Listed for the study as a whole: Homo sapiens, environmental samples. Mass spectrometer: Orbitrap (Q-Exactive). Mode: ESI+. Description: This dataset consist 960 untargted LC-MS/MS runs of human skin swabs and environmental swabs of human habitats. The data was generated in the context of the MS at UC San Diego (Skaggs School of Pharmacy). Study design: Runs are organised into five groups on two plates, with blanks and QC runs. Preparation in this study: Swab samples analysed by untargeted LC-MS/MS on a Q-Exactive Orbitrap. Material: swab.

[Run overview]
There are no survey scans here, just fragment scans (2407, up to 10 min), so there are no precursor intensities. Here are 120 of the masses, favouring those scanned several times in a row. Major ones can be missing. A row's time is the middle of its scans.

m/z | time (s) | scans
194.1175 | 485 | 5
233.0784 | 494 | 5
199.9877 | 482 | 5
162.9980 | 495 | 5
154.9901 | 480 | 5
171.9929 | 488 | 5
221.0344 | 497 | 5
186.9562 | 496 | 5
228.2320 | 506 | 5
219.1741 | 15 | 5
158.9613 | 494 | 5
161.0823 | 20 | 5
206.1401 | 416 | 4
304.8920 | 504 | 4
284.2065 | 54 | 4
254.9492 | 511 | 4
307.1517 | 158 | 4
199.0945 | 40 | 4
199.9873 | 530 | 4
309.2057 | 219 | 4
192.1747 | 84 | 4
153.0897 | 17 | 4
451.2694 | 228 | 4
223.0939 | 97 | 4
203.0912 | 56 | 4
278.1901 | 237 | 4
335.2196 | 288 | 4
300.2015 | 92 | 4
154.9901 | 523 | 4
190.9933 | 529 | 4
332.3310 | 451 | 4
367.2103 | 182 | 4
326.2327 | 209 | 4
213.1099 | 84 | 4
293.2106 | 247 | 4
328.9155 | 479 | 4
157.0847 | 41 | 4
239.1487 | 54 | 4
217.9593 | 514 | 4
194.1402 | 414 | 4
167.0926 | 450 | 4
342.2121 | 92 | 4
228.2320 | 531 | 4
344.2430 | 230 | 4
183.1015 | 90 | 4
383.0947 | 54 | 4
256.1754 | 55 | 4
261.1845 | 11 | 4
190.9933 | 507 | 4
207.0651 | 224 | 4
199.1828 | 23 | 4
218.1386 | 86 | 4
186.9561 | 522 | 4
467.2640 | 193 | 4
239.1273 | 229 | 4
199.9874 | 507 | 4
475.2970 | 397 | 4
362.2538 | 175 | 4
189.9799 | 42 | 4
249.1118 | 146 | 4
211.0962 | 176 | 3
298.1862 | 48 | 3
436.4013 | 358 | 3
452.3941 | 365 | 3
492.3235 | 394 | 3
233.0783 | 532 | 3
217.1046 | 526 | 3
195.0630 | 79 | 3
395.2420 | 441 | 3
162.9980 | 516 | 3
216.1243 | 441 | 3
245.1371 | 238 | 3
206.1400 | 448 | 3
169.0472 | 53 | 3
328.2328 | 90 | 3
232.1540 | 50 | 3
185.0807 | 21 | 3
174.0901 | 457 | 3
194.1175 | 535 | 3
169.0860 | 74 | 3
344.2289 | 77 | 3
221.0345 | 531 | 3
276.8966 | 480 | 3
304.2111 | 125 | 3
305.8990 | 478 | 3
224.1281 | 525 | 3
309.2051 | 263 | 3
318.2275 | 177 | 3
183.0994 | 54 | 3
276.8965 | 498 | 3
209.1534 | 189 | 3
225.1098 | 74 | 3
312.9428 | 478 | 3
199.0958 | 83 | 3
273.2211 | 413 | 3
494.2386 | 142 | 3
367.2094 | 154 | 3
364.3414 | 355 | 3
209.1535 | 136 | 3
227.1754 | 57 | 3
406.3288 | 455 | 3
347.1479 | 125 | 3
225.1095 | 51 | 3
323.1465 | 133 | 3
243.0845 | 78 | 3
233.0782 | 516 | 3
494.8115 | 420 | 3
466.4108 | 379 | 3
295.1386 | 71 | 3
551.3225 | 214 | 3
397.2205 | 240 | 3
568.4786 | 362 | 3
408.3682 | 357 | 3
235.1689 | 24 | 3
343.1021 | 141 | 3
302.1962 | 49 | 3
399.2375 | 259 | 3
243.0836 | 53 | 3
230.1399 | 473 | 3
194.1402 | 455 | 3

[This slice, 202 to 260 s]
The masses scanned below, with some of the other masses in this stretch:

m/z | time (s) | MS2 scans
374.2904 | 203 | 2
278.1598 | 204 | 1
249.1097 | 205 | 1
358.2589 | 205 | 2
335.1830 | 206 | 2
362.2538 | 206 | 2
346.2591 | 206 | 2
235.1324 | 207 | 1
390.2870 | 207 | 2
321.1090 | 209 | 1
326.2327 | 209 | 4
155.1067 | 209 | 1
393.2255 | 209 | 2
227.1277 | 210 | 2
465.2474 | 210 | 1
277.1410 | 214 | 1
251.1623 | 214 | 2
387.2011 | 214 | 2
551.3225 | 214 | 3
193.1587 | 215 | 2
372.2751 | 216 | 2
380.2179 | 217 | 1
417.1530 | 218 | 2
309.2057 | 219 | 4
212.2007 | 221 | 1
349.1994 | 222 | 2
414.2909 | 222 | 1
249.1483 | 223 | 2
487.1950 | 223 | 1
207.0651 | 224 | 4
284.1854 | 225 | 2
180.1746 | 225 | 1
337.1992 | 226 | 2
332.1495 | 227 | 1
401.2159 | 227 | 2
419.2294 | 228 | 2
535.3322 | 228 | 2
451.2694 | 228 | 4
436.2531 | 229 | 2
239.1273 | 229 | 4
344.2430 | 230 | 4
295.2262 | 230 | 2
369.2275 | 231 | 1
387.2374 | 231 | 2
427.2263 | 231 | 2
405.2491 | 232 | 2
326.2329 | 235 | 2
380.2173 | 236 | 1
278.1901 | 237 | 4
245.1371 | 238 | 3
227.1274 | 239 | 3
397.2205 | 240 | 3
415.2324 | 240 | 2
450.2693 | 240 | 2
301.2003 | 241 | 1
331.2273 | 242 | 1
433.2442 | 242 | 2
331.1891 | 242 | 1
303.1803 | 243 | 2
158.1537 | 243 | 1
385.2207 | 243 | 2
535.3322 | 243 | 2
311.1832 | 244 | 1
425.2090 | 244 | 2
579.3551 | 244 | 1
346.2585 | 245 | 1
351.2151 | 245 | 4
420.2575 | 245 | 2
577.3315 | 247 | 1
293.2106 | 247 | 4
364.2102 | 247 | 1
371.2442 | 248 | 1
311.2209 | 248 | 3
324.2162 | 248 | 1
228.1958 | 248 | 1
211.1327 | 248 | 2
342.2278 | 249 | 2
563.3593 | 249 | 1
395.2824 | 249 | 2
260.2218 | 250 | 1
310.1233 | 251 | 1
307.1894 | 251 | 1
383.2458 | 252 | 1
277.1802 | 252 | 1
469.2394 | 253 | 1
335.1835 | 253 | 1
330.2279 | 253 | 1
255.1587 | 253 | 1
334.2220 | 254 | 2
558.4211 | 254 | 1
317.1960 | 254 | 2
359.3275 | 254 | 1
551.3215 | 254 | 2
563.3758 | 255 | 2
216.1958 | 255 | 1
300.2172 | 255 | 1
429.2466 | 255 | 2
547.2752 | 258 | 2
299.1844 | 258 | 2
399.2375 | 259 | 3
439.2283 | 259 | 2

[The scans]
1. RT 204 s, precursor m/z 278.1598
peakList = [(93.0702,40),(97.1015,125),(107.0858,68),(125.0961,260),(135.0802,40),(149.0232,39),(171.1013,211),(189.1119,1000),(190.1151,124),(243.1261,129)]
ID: Likely formula C12H20O6 ([M+NH4]+, ion C12H24NO6+).
Peak formulas, by exact mass:
93.0702: C7H9+
97.1015: C7H13+
107.0858: C8H11+
135.0802: C9H11O+
171.1013: C9H15O3+
189.1119: C9H17O4+ (loss of C3H7NO2)

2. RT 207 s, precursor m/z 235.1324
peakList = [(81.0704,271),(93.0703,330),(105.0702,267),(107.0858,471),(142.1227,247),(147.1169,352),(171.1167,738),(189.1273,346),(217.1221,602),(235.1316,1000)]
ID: Mass differences fit H2O to 217.1221, CH2O2 to 189.1273, CH2O2 + H2O to 171.1167. Low-mass fragments fit 171.1167 C13H15+, 147.1169 C11H15+, 142.1227 C8H16NO+, 107.0858 C8H11+, 105.0702 C8H9+, 93.0703 C7H9+, 81.0704 C6H9+.

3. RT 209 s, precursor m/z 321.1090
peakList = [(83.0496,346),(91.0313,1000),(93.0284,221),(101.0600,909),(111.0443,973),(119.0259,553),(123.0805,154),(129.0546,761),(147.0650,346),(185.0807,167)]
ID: Tentative formulas, best first: C13H22O7P+, score 0.75. If right, neutral C13H21O7P, [M+H]+. Under C13H22O7P+: fragments: 185.0807 C9H13O4+, 147.0650 C6H11O4+, 129.0546 C6H9O3+, 111.0443 C6H7O2+, 101.0600 C5H9O2+, 83.0496 C5H7O+.

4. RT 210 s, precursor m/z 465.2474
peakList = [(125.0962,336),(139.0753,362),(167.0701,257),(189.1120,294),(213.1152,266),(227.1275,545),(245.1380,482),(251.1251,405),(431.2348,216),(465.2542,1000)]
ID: Not annotated.

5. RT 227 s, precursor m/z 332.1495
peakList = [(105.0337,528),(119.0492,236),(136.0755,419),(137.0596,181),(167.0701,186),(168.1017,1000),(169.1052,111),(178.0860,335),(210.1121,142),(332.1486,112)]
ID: Tentatively COC(=O)C1C(OC(=O)c2ccccc2)CC2CCC1N2C(C)=O (C18H21NO5, [M+H]+).
Possible structures for C18H21NO5 [M+H]+ (probability):
COC(=O)C1C(OC(=O)c2ccccc2)CC2CCC1N2C(C)=O, p=0.57
something else, p=0.43
Peak formulas, by exact mass:
105.0337: C7H5O+
119.0492: C8H7O+
136.0755: C8H10NO+
137.0596: C8H9O2+
167.0701: C9H11O3+
168.1017: C9H14NO2+
178.0860: C10H12NO2+
210.1121: C11H16NO3+
332.1486: C18H22NO5+ (precursor)

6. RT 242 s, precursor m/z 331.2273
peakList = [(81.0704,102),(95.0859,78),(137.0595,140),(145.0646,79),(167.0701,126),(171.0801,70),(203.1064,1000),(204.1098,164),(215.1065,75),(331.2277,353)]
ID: Likely formula C21H30O3 ([M+H]+, ion C21H31O3+).
Peak formulas, by exact mass:
81.0704: C6H9+
95.0859: C7H11+
137.0595: C8H9O2+
145.0646: C10H9O+
167.0701: C9H11O3+
171.0801: C12H11O+
203.1064: C13H15O2+
215.1065: C14H15O2+
331.2277: C21H31O3+ (precursor)

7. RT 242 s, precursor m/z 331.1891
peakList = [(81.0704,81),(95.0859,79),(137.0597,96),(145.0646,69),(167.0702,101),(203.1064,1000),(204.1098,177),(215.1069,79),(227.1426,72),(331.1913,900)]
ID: Tentatively 15-Hydroxy-7-oxodehydroabietic acid, CC(C)(O)c1ccc2c(c1)C(=O)CC1C(C)(C(=O)O)CCCC21C (C20H26O4, [M+H]+). Likely class: Prenol lipids.
Possible structures for C20H26O4 [M+H]+ (probability):
15-Hydroxy-7-oxodehydroabietic acid, CC(C)(O)c1ccc2c(c1)C(=O)CC1C(C)(C(=O)O)CCCC21C, p=0.58
something else, p=0.42
Peak formulas, by exact mass:
81.0704: C6H9+
95.0859: C7H11+
137.0597: C8H9O2+
145.0646: C10H9O+
167.0702: C9H11O3+
203.1064: C13H15O2+
215.1069: C14H15O2+
227.1426: C16H19O+
331.1913: C20H27O4+ (precursor)

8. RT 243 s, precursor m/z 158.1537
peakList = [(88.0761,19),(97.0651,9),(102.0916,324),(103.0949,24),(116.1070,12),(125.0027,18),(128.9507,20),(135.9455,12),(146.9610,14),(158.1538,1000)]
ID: Likely formula C9H19NO ([M+H]+, ion C9H20NO+).
Peak formulas, by exact mass:
88.0761: C4H10NO+ (loss of C5H10)
102.0916: C5H12NO+ (loss of C4H8)
158.1538: C9H20NO+ (precursor)

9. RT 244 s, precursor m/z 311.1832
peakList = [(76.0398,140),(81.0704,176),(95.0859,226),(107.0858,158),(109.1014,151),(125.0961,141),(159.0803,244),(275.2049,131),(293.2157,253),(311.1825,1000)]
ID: Low-mass fragments fit 109.1014 C8H13+, 107.0858 C8H11+, 95.0859 C7H11+, 81.0704 C6H9+, 76.0398 C2H6NO2+.

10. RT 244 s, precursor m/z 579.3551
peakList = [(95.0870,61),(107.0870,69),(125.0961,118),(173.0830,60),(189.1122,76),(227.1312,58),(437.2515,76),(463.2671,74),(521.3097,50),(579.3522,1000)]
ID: Tentative composition C32H51O9+. This scan alone may not settle the call.

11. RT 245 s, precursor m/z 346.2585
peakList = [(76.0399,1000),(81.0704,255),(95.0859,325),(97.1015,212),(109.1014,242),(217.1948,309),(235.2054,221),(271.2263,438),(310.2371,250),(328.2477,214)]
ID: Likely formula C18H35NO5 ([M+H]+, ion C18H36NO5+).
Peak formulas, by exact mass:
76.0399: C2H6NO2+
81.0704: C6H9+
95.0859: C7H11+
97.1015: C7H13+
109.1014: C8H13+
217.1948: C16H25+
235.2054: C16H27O+
271.2263: C16H31O3+ (loss of C2H5NO2)
310.2371: C18H32NO3+ (loss of 2 H2O)
328.2477: C18H34NO4+ (loss of H2O)

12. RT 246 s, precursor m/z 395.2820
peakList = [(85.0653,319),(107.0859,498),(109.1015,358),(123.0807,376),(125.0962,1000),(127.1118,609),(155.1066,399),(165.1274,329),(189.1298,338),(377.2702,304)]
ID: Tentative formulas, best first: C20H43O5S+, score 0.54. If right, neutral C20H42O5S, [M+H]+. Under C20H43O5S+: peaks explained: 165.1274 C11H17O+, 155.1066 C9H15O2+, 127.1118 C8H15O+, 109.1015 C8H13+, 107.0859 C8H11+, 85.0653 C5H9O+.

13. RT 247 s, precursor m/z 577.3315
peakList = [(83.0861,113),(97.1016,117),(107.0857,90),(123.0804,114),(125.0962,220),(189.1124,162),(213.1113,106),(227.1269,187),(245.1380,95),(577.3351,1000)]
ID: Low-mass fragments fit 107.0857 C8H11+, 97.1016 C7H13+, 83.0861 C6H11+.

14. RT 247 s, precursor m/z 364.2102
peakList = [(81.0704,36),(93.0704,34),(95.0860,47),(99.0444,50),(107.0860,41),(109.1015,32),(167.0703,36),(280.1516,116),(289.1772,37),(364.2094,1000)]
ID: Low-mass fragments fit 109.1015 C8H13+, 107.0860 C8H11+, 99.0444 C5H7O2+, 95.0860 C7H11+, 93.0704 C7H9+, 81.0704 C6H9+.

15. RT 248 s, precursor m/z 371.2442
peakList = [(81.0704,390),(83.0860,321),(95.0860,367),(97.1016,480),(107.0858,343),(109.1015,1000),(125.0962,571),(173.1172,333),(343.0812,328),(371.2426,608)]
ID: Tentative composition C20H35O6+. This scan alone may not settle the call.
Peak formulas, by exact mass:
81.0704: C6H9+
83.0860: C6H11+
95.0860: C7H11+
97.1016: C7H13+
107.0858: C8H11+
109.1015: C8H13+
173.1172: C9H17O3+
371.2426: C20H35O6+ (precursor)

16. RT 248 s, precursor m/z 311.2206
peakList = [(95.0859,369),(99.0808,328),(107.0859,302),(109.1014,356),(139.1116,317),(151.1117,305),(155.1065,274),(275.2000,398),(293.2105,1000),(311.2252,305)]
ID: Composition C18H31O4+; not identified further. Possibly formed in the source.
Peak formulas, by exact mass:
95.0859: C7H11+
99.0808: C6H11O+
107.0859: C8H11+
109.1014: C8H13+
139.1116: C9H15O+
151.1117: C10H15O+
155.1065: C9H15O2+
275.2000: C18H27O2+ (loss of 2 H2O)
293.2105: C18H29O3+ (loss of H2O)
311.2252: C18H31O4+ (precursor)

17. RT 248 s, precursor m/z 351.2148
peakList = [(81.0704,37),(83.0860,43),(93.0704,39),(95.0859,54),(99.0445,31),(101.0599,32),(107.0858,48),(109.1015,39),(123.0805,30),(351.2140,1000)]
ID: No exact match. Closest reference: FA 18:3;O2 ([M+H-H2O]+ 293.2111), shifted by +58.0055 (+C2H2O2). That gives C20H31O5+. The formula is firmer than the structure.
Peak formulas, by exact mass:
81.0704: C6H9+
83.0860: C6H11+
93.0704: C7H9+
95.0859: C7H11+
107.0858: C8H11+
109.1015: C8H13+
351.2140: C20H31O5+ (precursor)

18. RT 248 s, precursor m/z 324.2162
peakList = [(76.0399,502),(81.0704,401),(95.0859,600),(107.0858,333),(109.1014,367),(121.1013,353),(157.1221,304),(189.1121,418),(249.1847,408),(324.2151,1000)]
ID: Tentative formulas, best first: C18H30NO4+, score 0.88. Under C18H30NO4+: fragment formulas: 249.1847 C16H25O2+, 189.1121 C9H17O4+, 157.1221 C9H17O2+, 121.1013 C9H13+, 109.1014 C8H13+, 107.0858 C8H11+, 95.0859 C7H11+, 81.0704 C6H9+, 76.0399 C2H6NO2+. Mass differences fit C2H5NO2 to 249.1847.

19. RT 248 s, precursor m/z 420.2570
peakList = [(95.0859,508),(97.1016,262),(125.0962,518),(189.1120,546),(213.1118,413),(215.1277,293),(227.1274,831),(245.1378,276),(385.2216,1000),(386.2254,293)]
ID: Tentative composition C20H38NO8+.
Peak formulas, by exact mass:
95.0859: C7H11+
97.1016: C7H13+
189.1120: C9H17O4+
213.1118: C11H17O4+
215.1277: C11H19O4+
227.1274: C12H19O4+
245.1378: C12H21O5+
385.2216: C20H33O7+ (loss of H2O + NH3)

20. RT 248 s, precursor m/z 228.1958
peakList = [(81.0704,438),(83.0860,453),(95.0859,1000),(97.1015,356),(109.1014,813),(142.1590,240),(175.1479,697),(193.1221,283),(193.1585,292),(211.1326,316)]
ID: Composition C13H26NO2+; not identified further. Likely class: Fatty Acyls.
Peak formulas, by exact mass:
81.0704: C6H9+
83.0860: C6H11+
95.0859: C7H11+
97.1015: C7H13+
109.1014: C8H13+
142.1590: C9H20N+ (loss of C4H6O2)
175.1479: C13H19+ (loss of 2 H2O + NH3)
193.1585: C13H21O+ (loss of H2O + NH3)

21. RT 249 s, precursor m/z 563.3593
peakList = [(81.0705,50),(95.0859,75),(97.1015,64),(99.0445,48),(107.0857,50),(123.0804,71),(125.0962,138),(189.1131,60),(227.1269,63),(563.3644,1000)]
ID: Low-mass fragments fit 107.0857 C8H11+, 99.0445 C5H7O2+, 97.1015 C7H13+, 95.0859 C7H11+, 81.0705 C6H9+.

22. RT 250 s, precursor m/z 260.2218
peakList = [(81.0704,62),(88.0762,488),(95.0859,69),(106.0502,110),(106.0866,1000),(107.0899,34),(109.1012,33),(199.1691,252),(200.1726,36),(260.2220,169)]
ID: [M+H]+ of C14H29NO3, probably N,N-bis(2-hydroxyethyl)decanamide, CCCCCCCCCC(=O)N(CCO)CCO.
Possible structures for C14H29NO3 [M+H]+ (probability):
N,N-bis(2-hydroxyethyl)decanamide, CCCCCCCCCC(=O)N(CCO)CCO, p=0.76
something else, p=0.24
Peak formulas, by exact mass:
81.0704: C6H9+
88.0762: C4H10NO+
95.0859: C7H11+
106.0502: C3H8NO3+
106.0866: C4H12NO2+ from *N(CCO)CCO
199.1691: C12H23O2+ (loss of C2H7NO)
260.2220: C14H30NO3+ (precursor)

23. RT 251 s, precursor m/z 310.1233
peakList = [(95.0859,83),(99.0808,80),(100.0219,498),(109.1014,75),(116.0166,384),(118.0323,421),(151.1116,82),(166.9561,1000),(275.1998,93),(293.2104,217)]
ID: Low-mass fragments fit 109.1014 C8H13+, 99.0808 C6H11O+, 95.0859 C7H11+.

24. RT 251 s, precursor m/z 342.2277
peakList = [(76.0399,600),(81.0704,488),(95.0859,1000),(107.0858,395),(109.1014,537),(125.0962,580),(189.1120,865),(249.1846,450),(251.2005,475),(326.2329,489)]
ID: Tentatively the lipid FA 16:2;O2 amide of glycine (C18H31NO5, [M+H]+).
Peak formulas, by exact mass:
76.0399: C2H6NO2+
81.0704: C6H9+
95.0859: C7H11+
107.0858: C8H11+
109.1014: C8H13+
189.1120: C9H17O4+
249.1846: C16H25O2+ (loss of C2H7NO3)
251.2005: C16H27O2+ (loss of C2H5NO3)

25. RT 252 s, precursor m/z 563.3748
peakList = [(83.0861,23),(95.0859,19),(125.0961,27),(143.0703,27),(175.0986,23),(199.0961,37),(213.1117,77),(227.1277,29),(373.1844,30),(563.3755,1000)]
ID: Tentatively PPG (9), CC(O)COC(C)COC(C)COC(C)COC(C)COC(C)COC(C)COC(C)COC(C)CO (C27H56O10, [M+Na]+). Another ion of the same compound would help confirm this.
Peak formulas, by exact mass:
83.0861: C6H11+
95.0859: C7H11+
143.0703: C7H11O3+
199.0961: C10H15O4+
213.1117: C11H17O4+
227.1277: C12H19O4+
563.3755: C27H56NaO10+ (precursor)

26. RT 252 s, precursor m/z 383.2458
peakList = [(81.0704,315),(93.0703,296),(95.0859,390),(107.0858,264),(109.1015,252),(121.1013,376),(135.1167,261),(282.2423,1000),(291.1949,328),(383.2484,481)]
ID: Tentative formulas, best first: C20H36N2O3P+, score 0.08. Low-mass fragments fit 135.1167 C10H15+, 121.1013 C9H13+, 109.1015 C8H13+, 107.0858 C8H11+, 95.0859 C7H11+, 93.0703 C7H9+, 81.0704 C6H9+.

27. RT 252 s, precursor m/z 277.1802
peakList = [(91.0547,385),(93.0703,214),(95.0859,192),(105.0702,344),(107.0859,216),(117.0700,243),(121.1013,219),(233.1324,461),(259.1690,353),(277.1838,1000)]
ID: Low-mass fragments fit 121.1013 C9H13+, 117.0700 C9H9+, 107.0859 C8H11+, 105.0702 C8H9+, 95.0859 C7H11+, 93.0703 C7H9+, 91.0547 C7H7+. Commonly read as 91.0547 (benzyl or tropylium), though other structures fit.

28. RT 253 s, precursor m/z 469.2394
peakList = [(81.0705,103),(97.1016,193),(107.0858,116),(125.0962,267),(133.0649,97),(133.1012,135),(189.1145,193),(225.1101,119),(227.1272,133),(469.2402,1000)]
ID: Likely formula C22H38O9 ([M+Na]+, ion C22H38NaO9+). This scan alone may not settle the call.
Peak formulas, by exact mass:
81.0705: C6H9+
97.1016: C7H13+
107.0858: C8H11+
133.0649: C9H9O+
133.1012: C10H13+
225.1101: C10H18NaO4+
227.1272: C12H19O4+
469.2402: C22H38NaO9+ (precursor)

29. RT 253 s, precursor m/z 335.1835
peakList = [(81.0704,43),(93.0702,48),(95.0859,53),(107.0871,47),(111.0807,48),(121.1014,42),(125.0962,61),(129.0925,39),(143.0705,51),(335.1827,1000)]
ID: Likely formula C17H28O5 ([M+Na]+, ion C17H28NaO5+).
Peak formulas, by exact mass:
81.0704: C6H9+
93.0702: C7H9+
95.0859: C7H11+
111.0807: C7H11O+
121.1014: C9H13+
143.0705: C7H11O3+
335.1827: C17H28NaO5+ (precursor)

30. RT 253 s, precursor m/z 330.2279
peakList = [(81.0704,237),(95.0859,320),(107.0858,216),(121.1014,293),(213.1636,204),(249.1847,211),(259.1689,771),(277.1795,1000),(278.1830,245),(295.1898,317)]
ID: Appears at about the same time as scan 29, and the two masses fit one molecule, C17H28O5, as [M+Na]+ there and [M+NH4]+ here. That would make the ion C17H32NO5+.
Peak formulas, by exact mass:
81.0704: C6H9+
95.0859: C7H11+
107.0858: C8H11+
121.1014: C9H13+
213.1636: C16H21+
249.1847: C16H25O2+
259.1689: C17H23O2+
277.1795: C17H25O3+ (loss of 2 H2O + NH3)
295.1898: C17H27O4+ (loss of H2O + NH3)

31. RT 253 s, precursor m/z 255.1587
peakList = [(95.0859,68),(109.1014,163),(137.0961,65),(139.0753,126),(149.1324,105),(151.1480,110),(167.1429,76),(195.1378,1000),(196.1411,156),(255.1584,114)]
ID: Composition C14H23O4+; not identified further.
Peak formulas, by exact mass:
95.0859: C7H11+
109.1014: C8H13+
137.0961: C9H13O+
139.0753: C8H11O2+
149.1324: C11H17+
151.1480: C11H19+
167.1429: C11H19O+ (loss of C3H4O3)
195.1378: C12H19O2+ (loss of C2H4O2)
255.1584: C14H23O4+ (precursor)

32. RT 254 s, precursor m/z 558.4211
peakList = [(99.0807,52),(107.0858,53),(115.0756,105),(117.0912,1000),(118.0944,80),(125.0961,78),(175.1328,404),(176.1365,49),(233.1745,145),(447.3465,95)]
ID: Elutes with scan 25, and together they fit one molecule, C27H56O10, as [M+Na]+ there and [M+NH4]+ here. [M+NH4]+ of C27H56O10, probably PPG (9), CC(O)COC(C)COC(C)COC(C)COC(C)COC(C)COC(C)COC(C)COC(C)CO.
Possible structures for C27H56O10 [M+NH4]+ (probability):
PPG (9), CC(O)COC(C)COC(C)COC(C)COC(C)COC(C)COC(C)COC(C)COC(C)CO, p=0.82
something else, p=0.18
Peak formulas, by exact mass:
99.0807: C6H11O+
107.0858: C8H11+
115.0756: C6H11O2+
117.0912: C6H13O2+
175.1328: C9H19O3+
233.1745: C12H25O4+

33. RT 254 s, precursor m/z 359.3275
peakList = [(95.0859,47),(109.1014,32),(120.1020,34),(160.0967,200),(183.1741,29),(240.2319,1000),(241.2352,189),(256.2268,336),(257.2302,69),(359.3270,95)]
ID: [M]+ of C20H43N2O3; probably CCCCCCCCCCCC(=O)NCCC[N+](C)(C)CC(O)CO or a near isomer. Likely class: Fatty Acyls.
Peak formulas, by exact mass:
95.0859: C7H11+
160.0967: C7H14NO3+
240.2319: C15H30NO+
256.2268: C15H30NO2+
359.3270: C20H43N2O3+ (precursor)

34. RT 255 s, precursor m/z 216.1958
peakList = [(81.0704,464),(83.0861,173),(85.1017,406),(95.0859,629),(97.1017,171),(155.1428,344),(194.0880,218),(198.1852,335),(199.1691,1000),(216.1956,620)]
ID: Likely formula C12H25NO2 ([M+H]+, ion C12H26NO2+). Likely class: Organonitrogen compounds.
Possible structures for C12H25NO2 [M+H]+ (probability):
NAE 10:0, CCCCCCCCCC(=O)NCCO, p=0.46
2-aminoethyl decanoate, CCCCCCCCCC(=O)OCCN, p=0.06
something else, p=0.48
Peak formulas, by exact mass:
81.0704: C6H9+
83.0861: C6H11+
85.1017: C6H13+
95.0859: C7H11+
97.1017: C7H13+
155.1428: C10H19O+ (loss of C2H7NO)
198.1852: C12H24NO+ (loss of H2O)
199.1691: C12H23O2+ (loss of NH3)
216.1956: C12H26NO2+ (precursor)

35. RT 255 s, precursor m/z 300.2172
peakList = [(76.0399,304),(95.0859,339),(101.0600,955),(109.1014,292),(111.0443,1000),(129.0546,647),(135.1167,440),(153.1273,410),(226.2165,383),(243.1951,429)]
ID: Tentative composition C16H30NO4+.
Peak formulas, by exact mass:
95.0859: C7H11+
101.0600: C5H9O2+
109.1014: C8H13+
111.0443: C6H7O2+
129.0546: C6H9O3+
135.1167: C10H15+
153.1273: C10H17O+
226.2165: C14H28NO+ (loss of C2H2O3)
243.1951: C14H27O3+ (loss of C2H3NO)

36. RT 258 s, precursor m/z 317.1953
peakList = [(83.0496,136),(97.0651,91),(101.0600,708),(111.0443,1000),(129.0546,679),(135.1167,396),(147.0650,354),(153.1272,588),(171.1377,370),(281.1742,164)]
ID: Likely formula C16H28O6 ([M+H]+, ion C16H29O6+).
Peak formulas, by exact mass:
83.0496: C5H7O+
97.0651: C6H9O+
101.0600: C5H9O2+
111.0443: C6H7O2+
129.0546: C6H9O3+
135.1167: C10H15+
147.0650: C6H11O4+
153.1272: C10H17O+
171.1377: C10H19O2+
281.1742: C16H25O4+ (loss of 2 H2O)

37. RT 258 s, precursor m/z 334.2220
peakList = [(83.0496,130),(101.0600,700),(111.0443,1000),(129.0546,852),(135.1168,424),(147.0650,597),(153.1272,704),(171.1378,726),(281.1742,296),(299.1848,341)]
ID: Comes out with scan 36, and the two masses fit one molecule, C16H28O6, as [M+H]+ there and [M+NH4]+ here. So this ion is probably C16H32NO6+.
Possible structures for C16H28O6 [M+NH4]+ (probability):
O=C(O)CCCCCCCCCOC(=O)CCCCC(=O)O (in silico), p=0.17
something else, p=0.83
Peak formulas, by exact mass:
83.0496: C5H7O+
101.0600: C5H9O2+
111.0443: C6H7O2+
129.0546: C6H9O3+
135.1168: C10H15+
147.0650: C6H11O4+
153.1272: C10H17O+
171.1378: C10H19O2+
281.1742: C16H25O4+ (loss of 2 H2O + NH3)
299.1848: C16H27O5+ (loss of H2O + NH3)

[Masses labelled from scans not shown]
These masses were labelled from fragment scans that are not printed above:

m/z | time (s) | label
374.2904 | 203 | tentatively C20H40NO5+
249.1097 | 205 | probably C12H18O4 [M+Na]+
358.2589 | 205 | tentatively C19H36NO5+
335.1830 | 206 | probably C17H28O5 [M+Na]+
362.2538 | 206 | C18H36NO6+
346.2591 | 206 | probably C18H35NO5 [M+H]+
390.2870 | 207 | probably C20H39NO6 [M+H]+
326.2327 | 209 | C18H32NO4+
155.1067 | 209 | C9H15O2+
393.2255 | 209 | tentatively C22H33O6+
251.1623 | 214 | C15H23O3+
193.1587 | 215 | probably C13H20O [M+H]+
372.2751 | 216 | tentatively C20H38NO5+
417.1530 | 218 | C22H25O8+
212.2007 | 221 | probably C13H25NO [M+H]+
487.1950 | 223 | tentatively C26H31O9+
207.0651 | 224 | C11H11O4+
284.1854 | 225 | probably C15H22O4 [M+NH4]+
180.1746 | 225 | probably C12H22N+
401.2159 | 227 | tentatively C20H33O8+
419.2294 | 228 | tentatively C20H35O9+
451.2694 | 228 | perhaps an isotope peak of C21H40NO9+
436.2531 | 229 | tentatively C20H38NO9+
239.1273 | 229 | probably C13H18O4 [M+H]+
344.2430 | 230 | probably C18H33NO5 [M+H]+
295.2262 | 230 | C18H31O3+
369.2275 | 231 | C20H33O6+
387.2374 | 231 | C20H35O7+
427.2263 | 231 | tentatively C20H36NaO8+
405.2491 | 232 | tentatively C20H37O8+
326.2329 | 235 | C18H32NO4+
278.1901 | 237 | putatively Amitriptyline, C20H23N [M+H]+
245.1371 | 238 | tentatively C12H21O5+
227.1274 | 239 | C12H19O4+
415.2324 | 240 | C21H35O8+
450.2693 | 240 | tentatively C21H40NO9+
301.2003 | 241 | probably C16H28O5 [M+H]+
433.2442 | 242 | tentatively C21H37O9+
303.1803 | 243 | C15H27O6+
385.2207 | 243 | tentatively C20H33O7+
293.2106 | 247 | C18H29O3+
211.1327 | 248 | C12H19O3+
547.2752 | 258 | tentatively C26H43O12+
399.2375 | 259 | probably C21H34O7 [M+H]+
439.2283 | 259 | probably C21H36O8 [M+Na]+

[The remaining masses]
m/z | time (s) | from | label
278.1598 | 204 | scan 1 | probably C12H20O6 [M+NH4]+
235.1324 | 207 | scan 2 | not assigned
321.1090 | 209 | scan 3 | not assigned
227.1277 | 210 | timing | probably [M+H]+ of the molecule that gives 249.1097 (C12H18O4)
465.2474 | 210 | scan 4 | not assigned
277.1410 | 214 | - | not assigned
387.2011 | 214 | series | likely a PEG-type polymer or detergent, in a series 44.026 Da apart in neutral mass
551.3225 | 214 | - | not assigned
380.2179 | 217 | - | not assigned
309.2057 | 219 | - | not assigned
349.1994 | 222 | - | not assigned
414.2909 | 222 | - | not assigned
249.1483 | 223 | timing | probably [M+H-H2O]+ of the molecule that gives 284.1854 (C15H22O4)
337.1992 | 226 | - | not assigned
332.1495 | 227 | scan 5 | tentatively COC(=O)C1C(OC(=O)c2ccccc2)CC2CCC1N2C(C)=O, C18H21NO5 [M+H]+
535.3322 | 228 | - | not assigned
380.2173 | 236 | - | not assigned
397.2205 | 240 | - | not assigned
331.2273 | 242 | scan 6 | probably C21H30O3 [M+H]+
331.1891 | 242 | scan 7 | tentatively 15-Hydroxy-7-oxodehydroabietic acid, C20H26O4 [M+H]+
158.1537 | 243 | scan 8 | probably C9H19NO [M+H]+
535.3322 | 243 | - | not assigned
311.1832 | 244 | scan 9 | not assigned
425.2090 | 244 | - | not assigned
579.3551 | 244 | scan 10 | tentatively C32H51O9+
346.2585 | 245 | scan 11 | probably C18H35NO5 [M+H]+
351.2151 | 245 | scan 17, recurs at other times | C20H31O5+ (perhaps background, or a peak's tail)
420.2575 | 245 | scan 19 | tentatively C20H38NO8+
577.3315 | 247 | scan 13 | not assigned
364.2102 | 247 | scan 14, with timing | probably [M+Na]+ of the molecule that gives 342.2278 (tentatively FA 16:2;O2 amide of glycine)
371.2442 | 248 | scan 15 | tentatively C20H35O6+
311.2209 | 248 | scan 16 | C18H31O4+
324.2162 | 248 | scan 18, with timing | probably [M+H-H2O]+ of the molecule that gives 342.2278 (tentatively FA 16:2;O2 amide of glycine)
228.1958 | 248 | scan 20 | C13H26NO2+
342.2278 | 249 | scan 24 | tentatively FA 16:2;O2 amide of glycine, C18H31NO5 [M+H]+
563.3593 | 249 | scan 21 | not assigned
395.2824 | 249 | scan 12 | not assigned
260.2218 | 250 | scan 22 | likely N,N-bis(2-hydroxyethyl)decanamide, C14H29NO3 [M+H]+, usually a lab contaminant
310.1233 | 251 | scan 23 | not assigned
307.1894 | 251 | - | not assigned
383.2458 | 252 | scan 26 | not assigned
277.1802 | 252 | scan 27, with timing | probably [M+H-2H2O]+ of the molecule that gives 330.2279 (C17H28O5)
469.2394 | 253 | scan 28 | probably C22H38O9 [M+Na]+
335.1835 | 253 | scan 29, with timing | probably [M+Na]+ of the molecule that gives 330.2279 (C17H28O5)
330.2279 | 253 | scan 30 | probably C17H28O5 [M+NH4]+
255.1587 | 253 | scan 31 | C14H23O4+
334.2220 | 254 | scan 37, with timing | probably [M+NH4]+ of the molecule that gives 317.1960 (C16H28O6)
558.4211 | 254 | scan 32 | likely PPG (9), C27H56O10 [M+NH4]+, usually a lab contaminant
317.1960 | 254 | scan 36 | probably C16H28O6 [M+H]+
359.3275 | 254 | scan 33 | likely CCCCCCCCCCCC(=O)NCCC[N+](C)(C)CC(O)CO or an isomer, C20H43N2O3 [M]+, usually a lab contaminant
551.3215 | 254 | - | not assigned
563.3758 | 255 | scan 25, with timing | probably [M+Na]+ of the molecule that gives 558.4211 (likely PPG (9)), usually a lab contaminant
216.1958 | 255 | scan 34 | probably C12H25NO2 [M+H]+
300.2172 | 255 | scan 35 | tentatively C16H30NO4+
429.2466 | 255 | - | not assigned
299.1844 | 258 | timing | probably [M+H-H2O]+ of the molecule that gives 317.1960 (C16H28O6)

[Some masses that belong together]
- At 205 s, 2 masses probably come from one molecule, C12H18O4: 249.1097 [M+Na]+ and 227.1277 [M+H]+.
- At 225 s, 2 masses probably come from one molecule, C15H22O4: 284.1854 [M+NH4]+ and 249.1483 [M+H-H2O]+.
- At 249 s, 3 masses probably come from one molecule, tentatively FA 16:2;O2 amide of glycine (C18H31NO5): 342.2278 [M+H]+, 364.2102 [M+Na]+ and 324.2162 [M+H-H2O]+.
- At 253 s, 3 masses probably come from one molecule, C17H28O5: 330.2279 [M+NH4]+, 335.1835 [M+Na]+ and 277.1802 [M+H-2H2O]+.
- At 254 s, 2 masses probably come from one molecule, likely PPG (9) (C27H56O10), usually a lab contaminant: 558.4211 [M+NH4]+ and 563.3758 [M+Na]+.
- At 254 s, 3 masses probably come from one molecule, C16H28O6: 317.1960 [M+H]+, 334.2220 [M+NH4]+ and 299.1844 [M+H-H2O]+.